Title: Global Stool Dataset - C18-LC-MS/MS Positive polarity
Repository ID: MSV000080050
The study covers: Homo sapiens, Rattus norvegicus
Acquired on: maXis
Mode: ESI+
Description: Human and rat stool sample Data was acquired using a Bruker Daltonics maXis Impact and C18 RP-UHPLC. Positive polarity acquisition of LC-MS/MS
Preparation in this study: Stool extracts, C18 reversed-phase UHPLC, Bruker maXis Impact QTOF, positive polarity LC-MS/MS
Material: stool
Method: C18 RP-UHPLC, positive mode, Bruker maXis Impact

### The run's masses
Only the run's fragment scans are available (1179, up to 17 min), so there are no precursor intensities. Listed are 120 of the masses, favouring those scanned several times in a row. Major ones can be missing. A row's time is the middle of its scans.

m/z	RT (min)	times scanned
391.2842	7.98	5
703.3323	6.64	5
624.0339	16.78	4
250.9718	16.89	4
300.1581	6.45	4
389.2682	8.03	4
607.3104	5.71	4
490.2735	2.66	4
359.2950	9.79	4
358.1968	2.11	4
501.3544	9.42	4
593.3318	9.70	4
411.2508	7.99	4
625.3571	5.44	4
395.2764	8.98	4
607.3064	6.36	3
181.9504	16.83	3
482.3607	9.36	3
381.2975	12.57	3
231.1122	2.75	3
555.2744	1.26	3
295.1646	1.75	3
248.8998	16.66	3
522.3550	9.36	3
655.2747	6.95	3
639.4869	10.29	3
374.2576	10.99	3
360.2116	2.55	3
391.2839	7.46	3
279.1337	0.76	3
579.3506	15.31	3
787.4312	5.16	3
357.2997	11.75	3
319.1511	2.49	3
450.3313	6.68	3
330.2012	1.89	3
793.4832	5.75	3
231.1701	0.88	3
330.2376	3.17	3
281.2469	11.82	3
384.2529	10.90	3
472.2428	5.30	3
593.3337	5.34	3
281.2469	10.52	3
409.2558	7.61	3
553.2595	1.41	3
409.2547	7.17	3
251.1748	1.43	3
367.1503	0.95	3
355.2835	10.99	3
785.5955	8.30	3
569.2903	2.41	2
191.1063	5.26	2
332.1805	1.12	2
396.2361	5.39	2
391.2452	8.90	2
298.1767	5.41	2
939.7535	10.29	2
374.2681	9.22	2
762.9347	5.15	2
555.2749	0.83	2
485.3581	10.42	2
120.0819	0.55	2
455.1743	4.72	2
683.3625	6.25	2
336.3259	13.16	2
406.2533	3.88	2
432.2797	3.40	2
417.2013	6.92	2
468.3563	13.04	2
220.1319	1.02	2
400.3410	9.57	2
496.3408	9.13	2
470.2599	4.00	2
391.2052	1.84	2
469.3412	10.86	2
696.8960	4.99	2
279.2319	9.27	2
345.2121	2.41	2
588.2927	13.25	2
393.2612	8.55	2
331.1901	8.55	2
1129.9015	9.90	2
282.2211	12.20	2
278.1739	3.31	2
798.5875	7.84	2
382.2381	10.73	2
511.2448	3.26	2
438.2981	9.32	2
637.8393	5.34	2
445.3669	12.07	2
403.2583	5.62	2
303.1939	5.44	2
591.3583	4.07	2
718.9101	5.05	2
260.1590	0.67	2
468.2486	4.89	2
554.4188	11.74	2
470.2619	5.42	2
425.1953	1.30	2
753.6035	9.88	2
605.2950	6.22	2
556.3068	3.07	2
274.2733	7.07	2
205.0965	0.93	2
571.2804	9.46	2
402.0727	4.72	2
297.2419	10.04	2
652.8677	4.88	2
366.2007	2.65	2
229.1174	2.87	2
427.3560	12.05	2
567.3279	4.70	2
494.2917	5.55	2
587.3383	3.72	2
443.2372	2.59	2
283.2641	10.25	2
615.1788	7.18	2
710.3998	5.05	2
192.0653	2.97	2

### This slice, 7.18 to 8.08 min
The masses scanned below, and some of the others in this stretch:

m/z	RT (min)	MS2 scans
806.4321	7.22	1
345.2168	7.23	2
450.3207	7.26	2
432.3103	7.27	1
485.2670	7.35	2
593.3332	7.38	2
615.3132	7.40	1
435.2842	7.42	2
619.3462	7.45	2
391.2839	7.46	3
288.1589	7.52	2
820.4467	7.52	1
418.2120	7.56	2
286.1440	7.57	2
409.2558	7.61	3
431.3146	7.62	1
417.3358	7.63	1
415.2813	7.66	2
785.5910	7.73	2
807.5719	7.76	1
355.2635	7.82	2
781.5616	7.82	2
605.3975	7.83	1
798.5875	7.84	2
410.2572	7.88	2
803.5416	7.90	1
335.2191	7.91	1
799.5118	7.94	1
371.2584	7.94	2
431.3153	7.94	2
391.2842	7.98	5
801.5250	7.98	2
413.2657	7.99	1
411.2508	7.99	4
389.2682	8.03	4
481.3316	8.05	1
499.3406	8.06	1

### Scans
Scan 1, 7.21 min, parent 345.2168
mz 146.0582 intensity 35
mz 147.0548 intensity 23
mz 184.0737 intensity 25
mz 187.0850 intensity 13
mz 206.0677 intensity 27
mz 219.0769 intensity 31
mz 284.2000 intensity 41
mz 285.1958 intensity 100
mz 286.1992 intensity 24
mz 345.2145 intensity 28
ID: Ion C20H29N2O3+, likely [M+H]+ of C20H28N2O3; structure open. Estimated probability 0.83.
Peak formulas, by exact mass:
  m/z 147.0548 C8H7N2O+
  m/z 187.0850 C11H11N2O+
  m/z 206.0677 C10H10N2O3+•
  m/z 219.0769 C11H11N2O3+
  m/z 284.2000 C19H26NO+
  m/z 285.1958 C18H25N2O+
  m/z 345.2145 precursor

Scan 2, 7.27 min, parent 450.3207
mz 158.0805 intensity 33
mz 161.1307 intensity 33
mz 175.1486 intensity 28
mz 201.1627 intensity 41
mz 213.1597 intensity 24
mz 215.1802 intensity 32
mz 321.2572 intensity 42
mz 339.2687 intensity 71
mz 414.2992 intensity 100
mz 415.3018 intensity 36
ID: Likely Glycoursodeoxycholic acid, CC(CCC(=O)NCC(=O)O)C1CCC2C3C(O)CC4CC(O)CCC4(C)C3CCC12C (C26H43NO5, [M+H]+). Estimated probability 0.82.
Ranked candidates for C26H43NO5 [M+H]+:
  Glycoursodeoxycholic acid, CC(CCC(=O)NCC(=O)O)C1CCC2C3C(O)CC4CC(O)CCC4(C)C3CCC12C 0.82
  glycodeoxycholic acid, CC(CCC(=O)NCC(=O)O)C1CCC2C3CCC4CC(O)CCC4(C)C3CC(O)C12C 0.03
  other 0.15
Peak formulas, by exact mass:
  m/z 158.0805 C7H12NO3+ (*C(C)CCC(=O)NCC(=O)O)
  m/z 175.1486 C13H19+
  m/z 201.1627 C15H21+
  m/z 215.1802 C16H23+
  m/z 321.2572 C24H33+
  m/z 339.2687 C24H35O+
  m/z 414.2992 C26H40NO3+

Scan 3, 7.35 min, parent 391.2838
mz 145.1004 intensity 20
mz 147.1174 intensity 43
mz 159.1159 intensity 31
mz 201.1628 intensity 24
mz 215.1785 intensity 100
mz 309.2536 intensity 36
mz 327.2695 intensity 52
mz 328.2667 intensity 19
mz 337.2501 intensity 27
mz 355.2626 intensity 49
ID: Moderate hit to 12-Ketolithocholic acid, CC(CCC(=O)O)C1CCC2C3CCC4CC(O)CCC4(C)C3CC(=O)C12C; C24H38O4 as [M+H]+. The formula is firmer than the structure. (Lipids and lipid-like molecules / Steroids and steroid derivatives).
Peak formulas, by exact mass:
  m/z 145.1004 C11H13+
  m/z 147.1174 C11H15+
  m/z 159.1159 C12H15+
  m/z 201.1628 C15H21+
  m/z 215.1785 C16H23+
  m/z 327.2695 C23H35O+
  m/z 337.2501 C24H33O+
  m/z 355.2626 C24H35O2+

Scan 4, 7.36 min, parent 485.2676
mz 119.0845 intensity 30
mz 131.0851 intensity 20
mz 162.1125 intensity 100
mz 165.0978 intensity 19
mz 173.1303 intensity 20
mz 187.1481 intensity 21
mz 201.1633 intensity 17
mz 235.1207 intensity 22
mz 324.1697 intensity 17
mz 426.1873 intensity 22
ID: By mass alone: 162.1125 C7H16NO3+, 131.0851 C10H11+, 119.0845 C9H11+. Formula: undetermined. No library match.

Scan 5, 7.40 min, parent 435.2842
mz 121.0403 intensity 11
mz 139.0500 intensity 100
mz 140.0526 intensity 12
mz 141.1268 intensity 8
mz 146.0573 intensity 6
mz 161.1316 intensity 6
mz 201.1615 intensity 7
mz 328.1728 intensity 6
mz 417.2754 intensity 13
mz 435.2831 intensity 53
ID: Tentative composition C24H39N2O5+. Estimated probability 0.66.
Peak formulas, by exact mass:
  m/z 121.0403 C6H5N2O+
  m/z 139.0500 C6H7N2O2+
  m/z 141.1268 C9H17O+
  m/z 161.1316 C12H17+
  m/z 417.2754 C24H37N2O4+
  m/z 435.2831 precursor

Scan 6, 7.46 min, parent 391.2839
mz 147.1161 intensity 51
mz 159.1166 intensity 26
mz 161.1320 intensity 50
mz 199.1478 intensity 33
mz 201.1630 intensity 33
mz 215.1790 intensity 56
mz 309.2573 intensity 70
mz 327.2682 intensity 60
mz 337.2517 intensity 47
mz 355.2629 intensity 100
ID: Neutral formula C24H38O4 ([M+H]+); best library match 12-Ketolithocholic acid, SMILES CC(CCC(=O)O)C1CCC2C3CCC4CC(O)CCC4(C)C3CC(=O)C12C.
Peak formulas, by exact mass:
  m/z 147.1161 C11H15+
  m/z 159.1166 C12H15+
  m/z 161.1320 C12H17+
  m/z 199.1478 C15H19+
  m/z 201.1630 C15H21+
  m/z 215.1790 C16H23+
  m/z 309.2573 C23H33+
  m/z 327.2682 C23H35O+
  m/z 337.2517 C24H33O+
  m/z 355.2629 C24H35O2+

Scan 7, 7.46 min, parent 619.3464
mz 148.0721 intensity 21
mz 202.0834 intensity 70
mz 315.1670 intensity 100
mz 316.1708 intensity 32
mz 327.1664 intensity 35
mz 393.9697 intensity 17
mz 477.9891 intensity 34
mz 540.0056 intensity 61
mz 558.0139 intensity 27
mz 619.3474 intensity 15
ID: [M+Na]+ of C33H48N4O6; best candidate, uncertain: Stercobilinogen, CCC1C(=O)NC(Cc2[nH]c(Cc3[nH]c(CC4NC(=O)C(C)C4CC)c(C)c3CCC(=O)O)c(CCC(=O)O)c2C)C1C. Estimated probability 0.69.
Ranked candidates for C33H48N4O6 [M+Na]+:
  Stercobilinogen, CCC1C(=O)NC(Cc2[nH]c(Cc3[nH]c(CC4NC(=O)C(C)C4CC)c(C)c3CCC(=O)O)c(CCC(=O)O)c2C)C1C 0.69
  other 0.31
Peak formulas, by exact mass:
  m/z 202.0834 C10H13NNaO2+
  m/z 619.3474 precursor

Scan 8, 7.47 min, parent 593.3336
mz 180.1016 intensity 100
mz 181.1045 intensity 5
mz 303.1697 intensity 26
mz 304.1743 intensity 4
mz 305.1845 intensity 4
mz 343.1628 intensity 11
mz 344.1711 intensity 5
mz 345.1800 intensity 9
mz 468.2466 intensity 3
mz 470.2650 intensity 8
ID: [M+H]+ of C33H44N4O6; best candidate, uncertain: Urobilinogen, CCC1=C(C)C(Cc2[nH]c(Cc3[nH]c(CC4NC(=O)C(C)=C4CC)c(C)c3CCC(=O)O)c(CCC(=O)O)c2C)NC1=O. Estimated probability 0.64.
Ranked candidates for C33H44N4O6 [M+H]+:
  Urobilinogen, CCC1=C(C)C(Cc2[nH]c(Cc3[nH]c(CC4NC(=O)C(C)=C4CC)c(C)c3CCC(=O)O)c(CCC(=O)O)c2C)NC1=O 0.64
  CCC1=C(C)C(Cc2[nH]c(Cc3[nH]c(CC4NC(=O)C(CC)=C4C)c(C)c3CCC(=O)O)c(CCC(=O)O)c2C)NC1=O 0.06
  other 0.30
Peak formulas, by exact mass:
  m/z 180.1016 C10H14NO2+
  m/z 303.1697 C17H23N2O3+
  m/z 343.1628 C19H23N2O4+
  m/z 345.1800 C19H25N2O4+

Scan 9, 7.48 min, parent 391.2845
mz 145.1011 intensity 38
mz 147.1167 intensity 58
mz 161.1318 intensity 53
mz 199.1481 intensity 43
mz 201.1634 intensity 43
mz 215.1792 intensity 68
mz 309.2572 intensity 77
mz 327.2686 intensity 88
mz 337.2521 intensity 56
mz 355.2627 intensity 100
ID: [M+H]+ of 12-Ketolithocholic acid (C24H38O4); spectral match. CC(CCC(=O)O)C1CCC2C3CCC4CC(O)CCC4(C)C3CC(=O)C12C.
Peak formulas, by exact mass:
  m/z 145.1011 C11H13+
  m/z 147.1167 C11H15+
  m/z 161.1318 C12H17+
  m/z 199.1481 C15H19+
  m/z 201.1634 C15H21+
  m/z 215.1792 C16H23+
  m/z 309.2572 C23H33+
  m/z 327.2686 C23H35O+
  m/z 337.2521 C24H33O+
  m/z 355.2627 C24H35O2+

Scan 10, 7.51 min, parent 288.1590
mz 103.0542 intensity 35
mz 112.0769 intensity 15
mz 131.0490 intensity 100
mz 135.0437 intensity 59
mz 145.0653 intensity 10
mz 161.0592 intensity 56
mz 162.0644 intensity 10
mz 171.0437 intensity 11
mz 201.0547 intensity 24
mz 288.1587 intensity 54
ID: The ion is C17H22NO3+. Estimated probability 1.00. Class: Benzodioxoles.
Peak formulas, by exact mass:
  m/z 103.0542 C8H7+
  m/z 131.0490 C9H7O+
  m/z 135.0437 C8H7O2+
  m/z 145.0653 C10H9O+
  m/z 161.0592 C10H9O2+
  m/z 171.0437 C11H7O2+
  m/z 201.0547 C12H9O3+
  m/z 288.1587 precursor

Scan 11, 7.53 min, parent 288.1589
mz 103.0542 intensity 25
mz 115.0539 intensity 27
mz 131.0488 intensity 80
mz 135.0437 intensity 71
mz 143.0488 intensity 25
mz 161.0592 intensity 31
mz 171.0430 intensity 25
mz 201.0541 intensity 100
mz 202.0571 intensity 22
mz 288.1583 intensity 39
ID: The ion is C17H22NO3+. Estimated probability 1.00. Class: Benzodioxoles.
Peak formulas, by exact mass:
  m/z 103.0542 C8H7+
  m/z 115.0539 C9H7+
  m/z 131.0488 C9H7O+
  m/z 135.0437 C8H7O2+
  m/z 143.0488 C10H7O+
  m/z 161.0592 C10H9O2+
  m/z 171.0430 C11H7O2+
  m/z 201.0541 C12H9O3+
  m/z 288.1583 precursor

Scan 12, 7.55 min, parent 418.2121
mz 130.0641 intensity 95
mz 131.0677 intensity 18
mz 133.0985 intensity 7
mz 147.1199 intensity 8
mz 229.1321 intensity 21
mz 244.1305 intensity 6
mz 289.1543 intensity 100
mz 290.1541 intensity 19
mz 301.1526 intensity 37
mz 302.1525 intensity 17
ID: Ion C25H28N3O3+, likely [M+H]+ of C25H27N3O3; structure open. Estimated probability 0.84.
Peak formulas, by exact mass:
  m/z 130.0641 C9H8N+
  m/z 229.1321 C14H17N2O+
  m/z 289.1543 C16H21N2O3+
  m/z 290.1541 C20H20NO+
  m/z 301.1526 C17H21N2O3+
  m/z 302.1525 C21H20NO+

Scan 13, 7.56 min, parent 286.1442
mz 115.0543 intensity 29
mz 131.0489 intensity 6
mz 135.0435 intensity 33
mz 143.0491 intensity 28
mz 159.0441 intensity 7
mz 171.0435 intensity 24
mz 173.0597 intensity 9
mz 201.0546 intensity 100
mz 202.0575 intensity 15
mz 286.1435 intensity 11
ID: C17H19NO3, seen as [M+H]+. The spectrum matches Piperine, O1COc2cc(C=CC=CC(=O)N3CCCCC3)ccc21 (MSI level 2). Compound class: Alkaloids and derivatives.
Peak formulas, by exact mass:
  m/z 115.0543 C9H7+
  m/z 131.0489 C9H7O+
  m/z 135.0435 C8H7O2+
  m/z 143.0491 C10H7O+
  m/z 159.0441 C10H7O2+
  m/z 171.0435 C11H7O2+
  m/z 173.0597 C11H9O2+ (*C=CC=Cc1ccc2c(c1)OCO2)
  m/z 201.0546 C12H9O3+ (*C(=O)C=CC=Cc1ccc2c(c1)OCO2)
  m/z 286.1435 precursor

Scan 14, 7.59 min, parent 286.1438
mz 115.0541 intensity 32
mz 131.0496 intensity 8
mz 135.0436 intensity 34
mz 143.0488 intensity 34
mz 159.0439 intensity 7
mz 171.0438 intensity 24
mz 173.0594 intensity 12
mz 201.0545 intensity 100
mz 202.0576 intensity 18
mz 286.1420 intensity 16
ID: Neutral formula C17H19NO3 ([M+H]+); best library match Piperine, SMILES O=C(C=CC=Cc1ccc2c(c1)OCO2)N1CCCCC1.
Peak formulas, by exact mass:
  m/z 115.0541 C9H7+
  m/z 131.0496 C9H7O+
  m/z 135.0436 C8H7O2+
  m/z 143.0488 C10H7O+
  m/z 159.0439 C10H7O2+
  m/z 171.0438 C11H7O2+
  m/z 173.0594 C11H9O2+ (*C=CC=Cc1ccc2c(c1)OCO2)
  m/z 201.0545 C12H9O3+ (*C(=O)C=CC=Cc1ccc2c(c1)OCO2)
  m/z 286.1420 precursor

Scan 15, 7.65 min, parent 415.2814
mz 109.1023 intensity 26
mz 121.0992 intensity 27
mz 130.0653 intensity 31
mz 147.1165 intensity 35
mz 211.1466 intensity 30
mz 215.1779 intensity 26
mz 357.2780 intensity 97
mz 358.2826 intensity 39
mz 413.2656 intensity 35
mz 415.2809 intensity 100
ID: [M+Na]+ of C24H40O4; probably Deoxycholic acid, CC(CCC(=O)O)C1CCC2C3CCC4CC(O)CCC4(C)C3CC(O)C12C or a near isomer. Estimated probability 0.89. Class: Steroids and steroid derivatives.
Ranked candidates for C24H40O4 [M+Na]+:
  Deoxycholic acid, CC(CCC(=O)O)C1CCC2C3CCC4CC(O)CCC4(C)C3CC(O)C12C 0.20
  11beta,12beta-Dihydroxy-5beta-cholan-24-oic Acid, CC(CCC(=O)O)C1CCC2C3CCC4CCCCC4(C)C3C(O)C(O)C12C 0.10
  CC(CCC(=O)O)C1CC(O)C2C3CCC4CC(O)CCC4(C)C3CCC12C 0.09
  Isodeoxycholic acid, CC(CCC(=O)O)C1CCC2C3C(O)CC4CCCCC4(C)C3CC(O)C12C 0.08
  Avideoxycholic acid, CC(CCC(=O)O)C1C(O)CC2C3CCC4CC(O)CCC4(C)C3CCC21C 0.07
  other 0.46
Peak formulas, by exact mass:
  m/z 147.1165 C11H15+
  m/z 357.2780 C24H37O2+
  m/z 415.2809 precursor

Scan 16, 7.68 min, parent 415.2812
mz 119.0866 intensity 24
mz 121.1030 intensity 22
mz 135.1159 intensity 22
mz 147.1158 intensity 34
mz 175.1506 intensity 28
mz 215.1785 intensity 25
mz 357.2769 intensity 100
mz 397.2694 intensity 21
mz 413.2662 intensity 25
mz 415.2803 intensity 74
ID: Level 3: C24H40O4 | [M+Na]+ | ChenoDeoxyCholic acid or isomer | CC(CCC(=O)O)C1CCC2C3C(O)CC4CC(O)CCC4(C)C3CCC12C Ambiguous: CC(CCC(=O)O)C1CCC2C3CCC4C(O)C(O)CCC4(C)C3CCC12C fits too. Class: Steroids and steroid derivatives.
Peak formulas, by exact mass:
  m/z 135.1159 C10H15+
  m/z 147.1158 C11H15+
  m/z 215.1785 C16H23+
  m/z 397.2694 C24H38NaO3+
  m/z 415.2803 precursor

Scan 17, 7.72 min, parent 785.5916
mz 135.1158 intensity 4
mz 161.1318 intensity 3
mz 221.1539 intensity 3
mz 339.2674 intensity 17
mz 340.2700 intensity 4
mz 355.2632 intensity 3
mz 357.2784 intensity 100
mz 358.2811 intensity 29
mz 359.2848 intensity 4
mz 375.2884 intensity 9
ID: Comes out with scan 15, and together they fit one molecule, C24H40O4, as [M+Na]+ there and [2M+H]+ here. So this ion is probably C48H81O8+.
Peak formulas, by exact mass:
  m/z 339.2674 C24H35O+
  m/z 357.2784 C24H37O2+
  m/z 375.2884 C24H39O3+

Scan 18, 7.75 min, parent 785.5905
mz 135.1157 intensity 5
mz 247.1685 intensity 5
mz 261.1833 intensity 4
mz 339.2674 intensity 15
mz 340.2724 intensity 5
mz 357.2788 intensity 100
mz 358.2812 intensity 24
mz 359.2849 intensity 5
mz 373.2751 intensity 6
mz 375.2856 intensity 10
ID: Appears at about the same time as scan 15, and together they fit one molecule, C24H40O4, as [M+Na]+ there and [2M+H]+ here. The ion is then C48H81O8+.
Peak formulas, by exact mass:
  m/z 135.1157 C10H15+
  m/z 247.1685 C16H23O2+
  m/z 261.1833 C17H25O2+
  m/z 339.2674 C24H35O+
  m/z 357.2788 C24H37O2+
  m/z 373.2751 C24H37O3+

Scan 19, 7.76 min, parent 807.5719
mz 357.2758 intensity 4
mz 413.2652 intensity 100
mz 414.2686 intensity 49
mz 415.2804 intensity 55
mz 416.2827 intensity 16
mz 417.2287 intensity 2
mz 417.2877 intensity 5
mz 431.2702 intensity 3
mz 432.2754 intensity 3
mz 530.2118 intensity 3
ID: The ion is C48H80NaO8+. Estimated probability 1.00. Class: Steroids and steroid derivatives.
Peak formulas, by exact mass:
  m/z 415.2804 C24H40NaO4+

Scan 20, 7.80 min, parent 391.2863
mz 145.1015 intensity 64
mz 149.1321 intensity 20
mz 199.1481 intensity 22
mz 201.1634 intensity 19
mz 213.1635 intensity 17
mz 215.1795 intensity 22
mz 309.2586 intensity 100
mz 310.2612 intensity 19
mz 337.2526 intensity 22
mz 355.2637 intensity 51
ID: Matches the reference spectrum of 12-Ketolithocholic acid. Formula C24H38O4, ion [M+H]+, structure CC(CCC(=O)O)C1CCC2C3CCC4CC(O)CCC4(C)C3CC(=O)C12C. (Lipids and lipid-like molecules > Steroids and steroid derivatives).
Peak formulas, by exact mass:
  m/z 145.1015 C11H13+
  m/z 149.1321 C11H17+
  m/z 199.1481 C15H19+
  m/z 201.1634 C15H21+
  m/z 213.1635 C16H21+
  m/z 215.1795 C16H23+
  m/z 309.2586 C23H33+
  m/z 337.2526 C24H33O+
  m/z 355.2637 C24H35O2+

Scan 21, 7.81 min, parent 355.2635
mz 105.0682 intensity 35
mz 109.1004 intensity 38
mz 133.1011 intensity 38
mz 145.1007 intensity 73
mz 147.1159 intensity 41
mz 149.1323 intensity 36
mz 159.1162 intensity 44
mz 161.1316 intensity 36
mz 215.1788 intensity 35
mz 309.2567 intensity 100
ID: The ion is C24H35O2+. May be an in-source fragment. Estimated probability 1.00.
Peak formulas, by exact mass:
  m/z 109.1004 C8H13+
  m/z 133.1011 C10H13+
  m/z 145.1007 C11H13+
  m/z 147.1159 C11H15+
  m/z 149.1323 C11H17+
  m/z 159.1162 C12H15+
  m/z 161.1316 C12H17+
  m/z 215.1788 C16H23+
  m/z 309.2567 C23H33+

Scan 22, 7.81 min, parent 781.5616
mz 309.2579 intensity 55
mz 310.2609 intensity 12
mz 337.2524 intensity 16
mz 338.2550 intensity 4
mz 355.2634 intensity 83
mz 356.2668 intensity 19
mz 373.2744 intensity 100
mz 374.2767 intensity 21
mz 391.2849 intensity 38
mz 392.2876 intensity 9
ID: The ion is C48H77O8+. Estimated probability 1.00. Class: Steroids and steroid derivatives.
Peak formulas, by exact mass:
  m/z 309.2579 C23H33+
  m/z 337.2524 C24H33O+
  m/z 355.2634 C24H35O2+
  m/z 373.2744 C24H37O3+
  m/z 391.2849 C24H39O4+

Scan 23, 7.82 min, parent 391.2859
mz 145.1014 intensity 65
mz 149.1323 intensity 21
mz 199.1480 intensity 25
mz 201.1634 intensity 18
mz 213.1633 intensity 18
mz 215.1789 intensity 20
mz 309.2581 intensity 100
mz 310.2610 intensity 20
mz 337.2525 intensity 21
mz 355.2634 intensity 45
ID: 12-Ketolithocholic acid, C24H38O4, [M+H]+, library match (level 2). SMILES C12CCC3CC(O)CCC3(C)C1CC(=O)C1(C)C(C(C)CCC(=O)O)CCC21. Compound class: Lipids and lipid-like molecules / Steroids and steroid derivatives.
Peak formulas, by exact mass:
  m/z 145.1014 C11H13+
  m/z 149.1323 C11H17+
  m/z 199.1480 C15H19+
  m/z 201.1634 C15H21+
  m/z 213.1633 C16H21+
  m/z 215.1789 C16H23+
  m/z 309.2581 C23H33+
  m/z 337.2525 C24H33O+
  m/z 355.2634 C24H35O2+

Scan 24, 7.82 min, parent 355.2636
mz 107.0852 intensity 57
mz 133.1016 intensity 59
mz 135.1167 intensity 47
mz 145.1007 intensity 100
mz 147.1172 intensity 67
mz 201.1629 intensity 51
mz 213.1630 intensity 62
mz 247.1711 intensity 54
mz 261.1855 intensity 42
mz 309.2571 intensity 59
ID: The ion is C24H35O2+. Estimated probability 1.00. Class: Steroids and steroid derivatives. May be an in-source fragment.
Peak formulas, by exact mass:
  m/z 107.0852 C8H11+
  m/z 133.1016 C10H13+
  m/z 135.1167 C10H15+
  m/z 145.1007 C11H13+
  m/z 147.1172 C11H15+
  m/z 201.1629 C15H21+
  m/z 213.1630 C16H21+
  m/z 261.1855 C17H25O2+
  m/z 309.2571 C23H33+

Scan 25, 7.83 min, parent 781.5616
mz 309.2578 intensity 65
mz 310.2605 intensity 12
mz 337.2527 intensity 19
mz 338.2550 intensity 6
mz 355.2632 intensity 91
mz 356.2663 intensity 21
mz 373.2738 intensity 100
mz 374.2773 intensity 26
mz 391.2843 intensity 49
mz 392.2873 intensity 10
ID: The ion is C48H77O8+. Estimated probability 1.00. Class: Steroids and steroid derivatives.
Peak formulas, by exact mass:
  m/z 309.2578 C23H33+
  m/z 337.2527 C24H33O+
  m/z 355.2632 C24H35O2+
  m/z 373.2738 C24H37O3+
  m/z 391.2843 C24H39O4+

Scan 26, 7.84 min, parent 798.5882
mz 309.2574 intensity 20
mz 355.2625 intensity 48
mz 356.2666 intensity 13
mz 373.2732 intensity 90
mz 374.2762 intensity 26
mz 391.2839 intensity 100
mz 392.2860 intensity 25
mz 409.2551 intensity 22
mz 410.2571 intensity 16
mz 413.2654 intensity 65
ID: The ion is C48H80NO8+. This ion alone may not settle the call. Estimated probability 0.90.
Peak formulas, by exact mass:
  m/z 309.2574 C23H33+
  m/z 355.2625 C24H35O2+
  m/z 373.2732 C24H37O3+
  m/z 391.2839 C24H39O4+
  m/z 409.2551 C23H37O6+
  m/z 410.2571 C30H34O+•
  m/z 413.2654 C26H37O4+

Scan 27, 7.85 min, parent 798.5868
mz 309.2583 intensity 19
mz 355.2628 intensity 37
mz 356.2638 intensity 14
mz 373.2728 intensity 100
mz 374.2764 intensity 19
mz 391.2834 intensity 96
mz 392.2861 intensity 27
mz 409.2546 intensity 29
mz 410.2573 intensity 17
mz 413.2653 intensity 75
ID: The ion is C48H80NO8+. This ion alone may not settle the call. Estimated probability 0.93.
Peak formulas, by exact mass:
  m/z 309.2583 C23H33+
  m/z 355.2628 C24H35O2+
  m/z 373.2728 C24H37O3+
  m/z 391.2834 C24H39O4+
  m/z 410.2573 C30H34O+•
  m/z 413.2653 C26H37O4+

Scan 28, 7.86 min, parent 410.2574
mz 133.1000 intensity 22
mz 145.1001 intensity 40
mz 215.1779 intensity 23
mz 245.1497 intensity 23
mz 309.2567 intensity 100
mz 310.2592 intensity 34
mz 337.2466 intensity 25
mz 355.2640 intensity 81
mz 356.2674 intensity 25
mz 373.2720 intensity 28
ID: By mass alone: 145.1001 C11H13+. Formula: undetermined. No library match.

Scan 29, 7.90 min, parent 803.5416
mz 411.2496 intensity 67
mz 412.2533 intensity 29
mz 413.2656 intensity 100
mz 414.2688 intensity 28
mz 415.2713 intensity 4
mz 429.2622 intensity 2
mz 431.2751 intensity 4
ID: Comes out with scan 20, and the two masses fit one molecule, C24H38O4, as [M+H]+ there and [2M+Na]+ here. The ion is then C48H76NaO8+.
Peak formulas, by exact mass:
  m/z 431.2751 C24H40NaO5+

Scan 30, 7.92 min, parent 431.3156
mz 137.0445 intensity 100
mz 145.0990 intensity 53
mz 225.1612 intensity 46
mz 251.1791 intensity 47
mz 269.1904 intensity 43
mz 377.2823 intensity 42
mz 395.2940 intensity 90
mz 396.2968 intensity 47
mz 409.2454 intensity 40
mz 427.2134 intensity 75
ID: The ion is C27H43O4+. Some main peaks are unassigned, so the spectrum may be mixed.

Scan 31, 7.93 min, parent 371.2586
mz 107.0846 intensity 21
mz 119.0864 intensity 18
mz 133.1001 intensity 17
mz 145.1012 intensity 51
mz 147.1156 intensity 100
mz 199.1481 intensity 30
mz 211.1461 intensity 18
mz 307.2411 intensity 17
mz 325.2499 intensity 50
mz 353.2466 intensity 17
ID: The ion is C24H35O3+. Estimated probability 1.00. Class: Steroids and steroid derivatives.
Peak formulas, by exact mass:
  m/z 107.0846 C8H11+
  m/z 133.1001 C10H13+
  m/z 145.1012 C11H13+
  m/z 147.1156 C11H15+
  m/z 199.1481 C15H19+
  m/z 307.2411 C23H31+
  m/z 325.2499 C23H33O+
  m/z 353.2466 C24H33O2+

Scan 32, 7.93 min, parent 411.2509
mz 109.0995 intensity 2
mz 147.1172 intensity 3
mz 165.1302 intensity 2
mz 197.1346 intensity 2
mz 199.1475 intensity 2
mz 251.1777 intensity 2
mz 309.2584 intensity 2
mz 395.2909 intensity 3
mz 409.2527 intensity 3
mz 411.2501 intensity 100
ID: Tentative composition C24H36NaO4+. This scan alone may not settle the call. Estimated probability 0.75.
Peak formulas, by exact mass:
  m/z 147.1172 C11H15+
  m/z 199.1475 C15H19+
  m/z 309.2584 C23H33+
  m/z 411.2501 precursor

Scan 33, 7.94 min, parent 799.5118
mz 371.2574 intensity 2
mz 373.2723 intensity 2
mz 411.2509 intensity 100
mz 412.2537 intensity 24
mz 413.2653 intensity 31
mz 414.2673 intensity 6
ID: The ion is C48H72NaO8+. Estimated probability 1.00. Class: Steroids and steroid derivatives.

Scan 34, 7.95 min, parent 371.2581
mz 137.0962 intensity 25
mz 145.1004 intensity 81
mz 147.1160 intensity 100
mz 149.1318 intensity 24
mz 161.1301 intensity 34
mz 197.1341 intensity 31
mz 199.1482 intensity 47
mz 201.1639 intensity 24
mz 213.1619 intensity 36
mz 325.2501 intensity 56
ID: The ion is C24H35O3+. Estimated probability 1.00. Class: Steroids and steroid derivatives.
Peak formulas, by exact mass:
  m/z 137.0962 C9H13O+
  m/z 145.1004 C11H13+
  m/z 147.1160 C11H15+
  m/z 149.1318 C11H17+
  m/z 199.1482 C15H19+
  m/z 201.1639 C15H21+
  m/z 213.1619 C16H21+
  m/z 325.2501 C23H33O+

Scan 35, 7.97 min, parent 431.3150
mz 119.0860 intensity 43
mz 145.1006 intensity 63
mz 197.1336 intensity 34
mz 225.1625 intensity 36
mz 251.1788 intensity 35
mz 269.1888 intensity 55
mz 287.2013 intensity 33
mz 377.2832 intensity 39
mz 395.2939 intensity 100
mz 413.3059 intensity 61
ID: The ion is C27H43O4+. Estimated probability 1.00.
Peak formulas, by exact mass:
  m/z 119.0860 C9H11+
  m/z 145.1006 C11H13+
  m/z 225.1625 C17H21+
  m/z 269.1888 C19H25O+
  m/z 287.2013 C19H27O2+
  m/z 377.2832 C27H37O+
  m/z 395.2939 C27H39O2+
  m/z 413.3059 C27H41O3+

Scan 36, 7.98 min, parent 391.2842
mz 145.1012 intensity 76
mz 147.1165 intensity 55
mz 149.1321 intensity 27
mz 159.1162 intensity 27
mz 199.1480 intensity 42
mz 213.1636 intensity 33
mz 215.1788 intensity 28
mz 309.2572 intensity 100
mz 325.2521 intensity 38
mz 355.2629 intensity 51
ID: Tentative: 12-Ketolithocholic acid (C24H38O4, [M+H]+), C1CC2CC(O)CCC2(C)C2CC(=O)C3(C)C(C(C)CCC(=O)O)CCC3C12, or a close isomer.
Peak formulas, by exact mass:
  m/z 145.1012 C11H13+
  m/z 147.1165 C11H15+
  m/z 149.1321 C11H17+
  m/z 159.1162 C12H15+
  m/z 199.1480 C15H19+
  m/z 213.1636 C16H21+
  m/z 215.1788 C16H23+
  m/z 309.2572 C23H33+
  m/z 355.2629 C24H35O2+

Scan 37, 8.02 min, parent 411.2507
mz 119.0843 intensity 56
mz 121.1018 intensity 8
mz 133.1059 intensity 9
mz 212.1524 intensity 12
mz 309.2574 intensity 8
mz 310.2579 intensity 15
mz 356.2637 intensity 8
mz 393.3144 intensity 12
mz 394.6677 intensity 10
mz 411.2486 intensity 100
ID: Tentative composition C24H36NaO4+.

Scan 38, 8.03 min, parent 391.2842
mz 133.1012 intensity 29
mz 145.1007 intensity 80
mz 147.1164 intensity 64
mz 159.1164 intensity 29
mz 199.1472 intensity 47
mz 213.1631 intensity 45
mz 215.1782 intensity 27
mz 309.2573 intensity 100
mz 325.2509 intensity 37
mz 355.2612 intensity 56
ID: C24H38O4, [M+H]+: 12-Ketolithocholic acid or an isomer (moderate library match). C1CC2C3CCC4CC(O)CCC4(C)C3CC(=O)C2(C)C1C(C)CCC(=O)O. Belongs to Lipids and lipid-like molecules > Steroids and steroid derivatives.
Peak formulas, by exact mass:
  m/z 133.1012 C10H13+
  m/z 145.1007 C11H13+
  m/z 147.1164 C11H15+
  m/z 159.1164 C12H15+
  m/z 199.1472 C15H19+
  m/z 213.1631 C16H21+
  m/z 215.1782 C16H23+
  m/z 309.2573 C23H33+
  m/z 355.2612 C24H35O2+

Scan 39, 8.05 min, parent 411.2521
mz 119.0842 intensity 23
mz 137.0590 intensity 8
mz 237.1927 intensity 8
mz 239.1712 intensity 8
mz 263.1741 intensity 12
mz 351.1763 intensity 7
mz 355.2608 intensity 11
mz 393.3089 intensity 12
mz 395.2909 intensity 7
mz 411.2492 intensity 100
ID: Tentative composition C24H36NaO4+. This scan alone may not settle the call.

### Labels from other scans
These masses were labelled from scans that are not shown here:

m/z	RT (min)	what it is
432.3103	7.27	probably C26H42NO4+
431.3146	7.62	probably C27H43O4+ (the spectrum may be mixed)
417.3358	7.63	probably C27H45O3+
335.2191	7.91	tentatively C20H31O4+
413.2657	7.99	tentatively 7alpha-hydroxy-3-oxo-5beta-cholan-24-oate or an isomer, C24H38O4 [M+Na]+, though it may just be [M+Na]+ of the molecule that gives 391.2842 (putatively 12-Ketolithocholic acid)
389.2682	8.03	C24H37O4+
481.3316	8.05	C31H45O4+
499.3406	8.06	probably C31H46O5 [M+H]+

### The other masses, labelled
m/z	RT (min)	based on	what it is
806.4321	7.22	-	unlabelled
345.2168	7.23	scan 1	probably C20H28N2O3 [M+H]+
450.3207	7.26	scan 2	likely Glycoursodeoxycholic acid, C26H43NO5 [M+H]+
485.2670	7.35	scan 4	unlabelled
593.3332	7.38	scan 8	tentatively Urobilinogen, C33H44N4O6 [M+H]+
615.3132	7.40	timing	probably [M+Na]+ of the molecule that gives 593.3332 (tentatively Urobilinogen)
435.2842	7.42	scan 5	tentatively C24H39N2O5+
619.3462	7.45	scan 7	tentatively Stercobilinogen, C33H48N4O6 [M+Na]+
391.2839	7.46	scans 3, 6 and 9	putatively 12-Ketolithocholic acid, C24H38O4 [M+H]+
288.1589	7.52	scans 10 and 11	C17H22NO3+
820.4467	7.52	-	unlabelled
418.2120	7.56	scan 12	probably C25H27N3O3 [M+H]+
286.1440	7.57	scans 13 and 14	putatively Piperine, C17H19NO3 [M+H]+
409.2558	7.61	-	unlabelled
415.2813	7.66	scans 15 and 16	likely Deoxycholic acid or an isomer, C24H40O4 [M+Na]+
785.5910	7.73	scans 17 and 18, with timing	probably [2M+H]+ of the molecule that gives 415.2813 (likely Deoxycholic acid or an isomer)
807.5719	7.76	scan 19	C48H80NaO8+
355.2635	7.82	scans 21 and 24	C24H35O2+
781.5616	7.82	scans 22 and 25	C48H77O8+
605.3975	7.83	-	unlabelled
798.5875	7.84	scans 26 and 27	probably C48H80NO8+
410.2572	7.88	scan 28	unlabelled
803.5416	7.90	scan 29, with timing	probably [2M+Na]+ of the molecule that gives 391.2842 (putatively 12-Ketolithocholic acid)
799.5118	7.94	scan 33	C48H72NaO8+
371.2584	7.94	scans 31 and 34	C24H35O3+
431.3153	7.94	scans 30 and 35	probably C27H43O4+ (the spectrum may be mixed)
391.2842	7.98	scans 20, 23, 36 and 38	putatively 12-Ketolithocholic acid, C24H38O4 [M+H]+
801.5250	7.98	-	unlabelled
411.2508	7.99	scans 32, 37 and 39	tentatively C24H36NaO4+

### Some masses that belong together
- At 7.38 min, 2 masses probably come from one molecule, tentatively Urobilinogen (C33H44N4O6): 593.3332 [M+H]+ and 615.3132 [M+Na]+.
- At 7.66 min, 2 masses probably come from one molecule, likely Deoxycholic acid or an isomer (C24H40O4): 415.2813 [M+Na]+ and 785.5910 [2M+H]+.
- At 7.98 min, 2 masses probably come from one molecule, putatively 12-Ketolithocholic acid (C24H38O4): 391.2842 [M+H]+ and 803.5416 [2M+Na]+.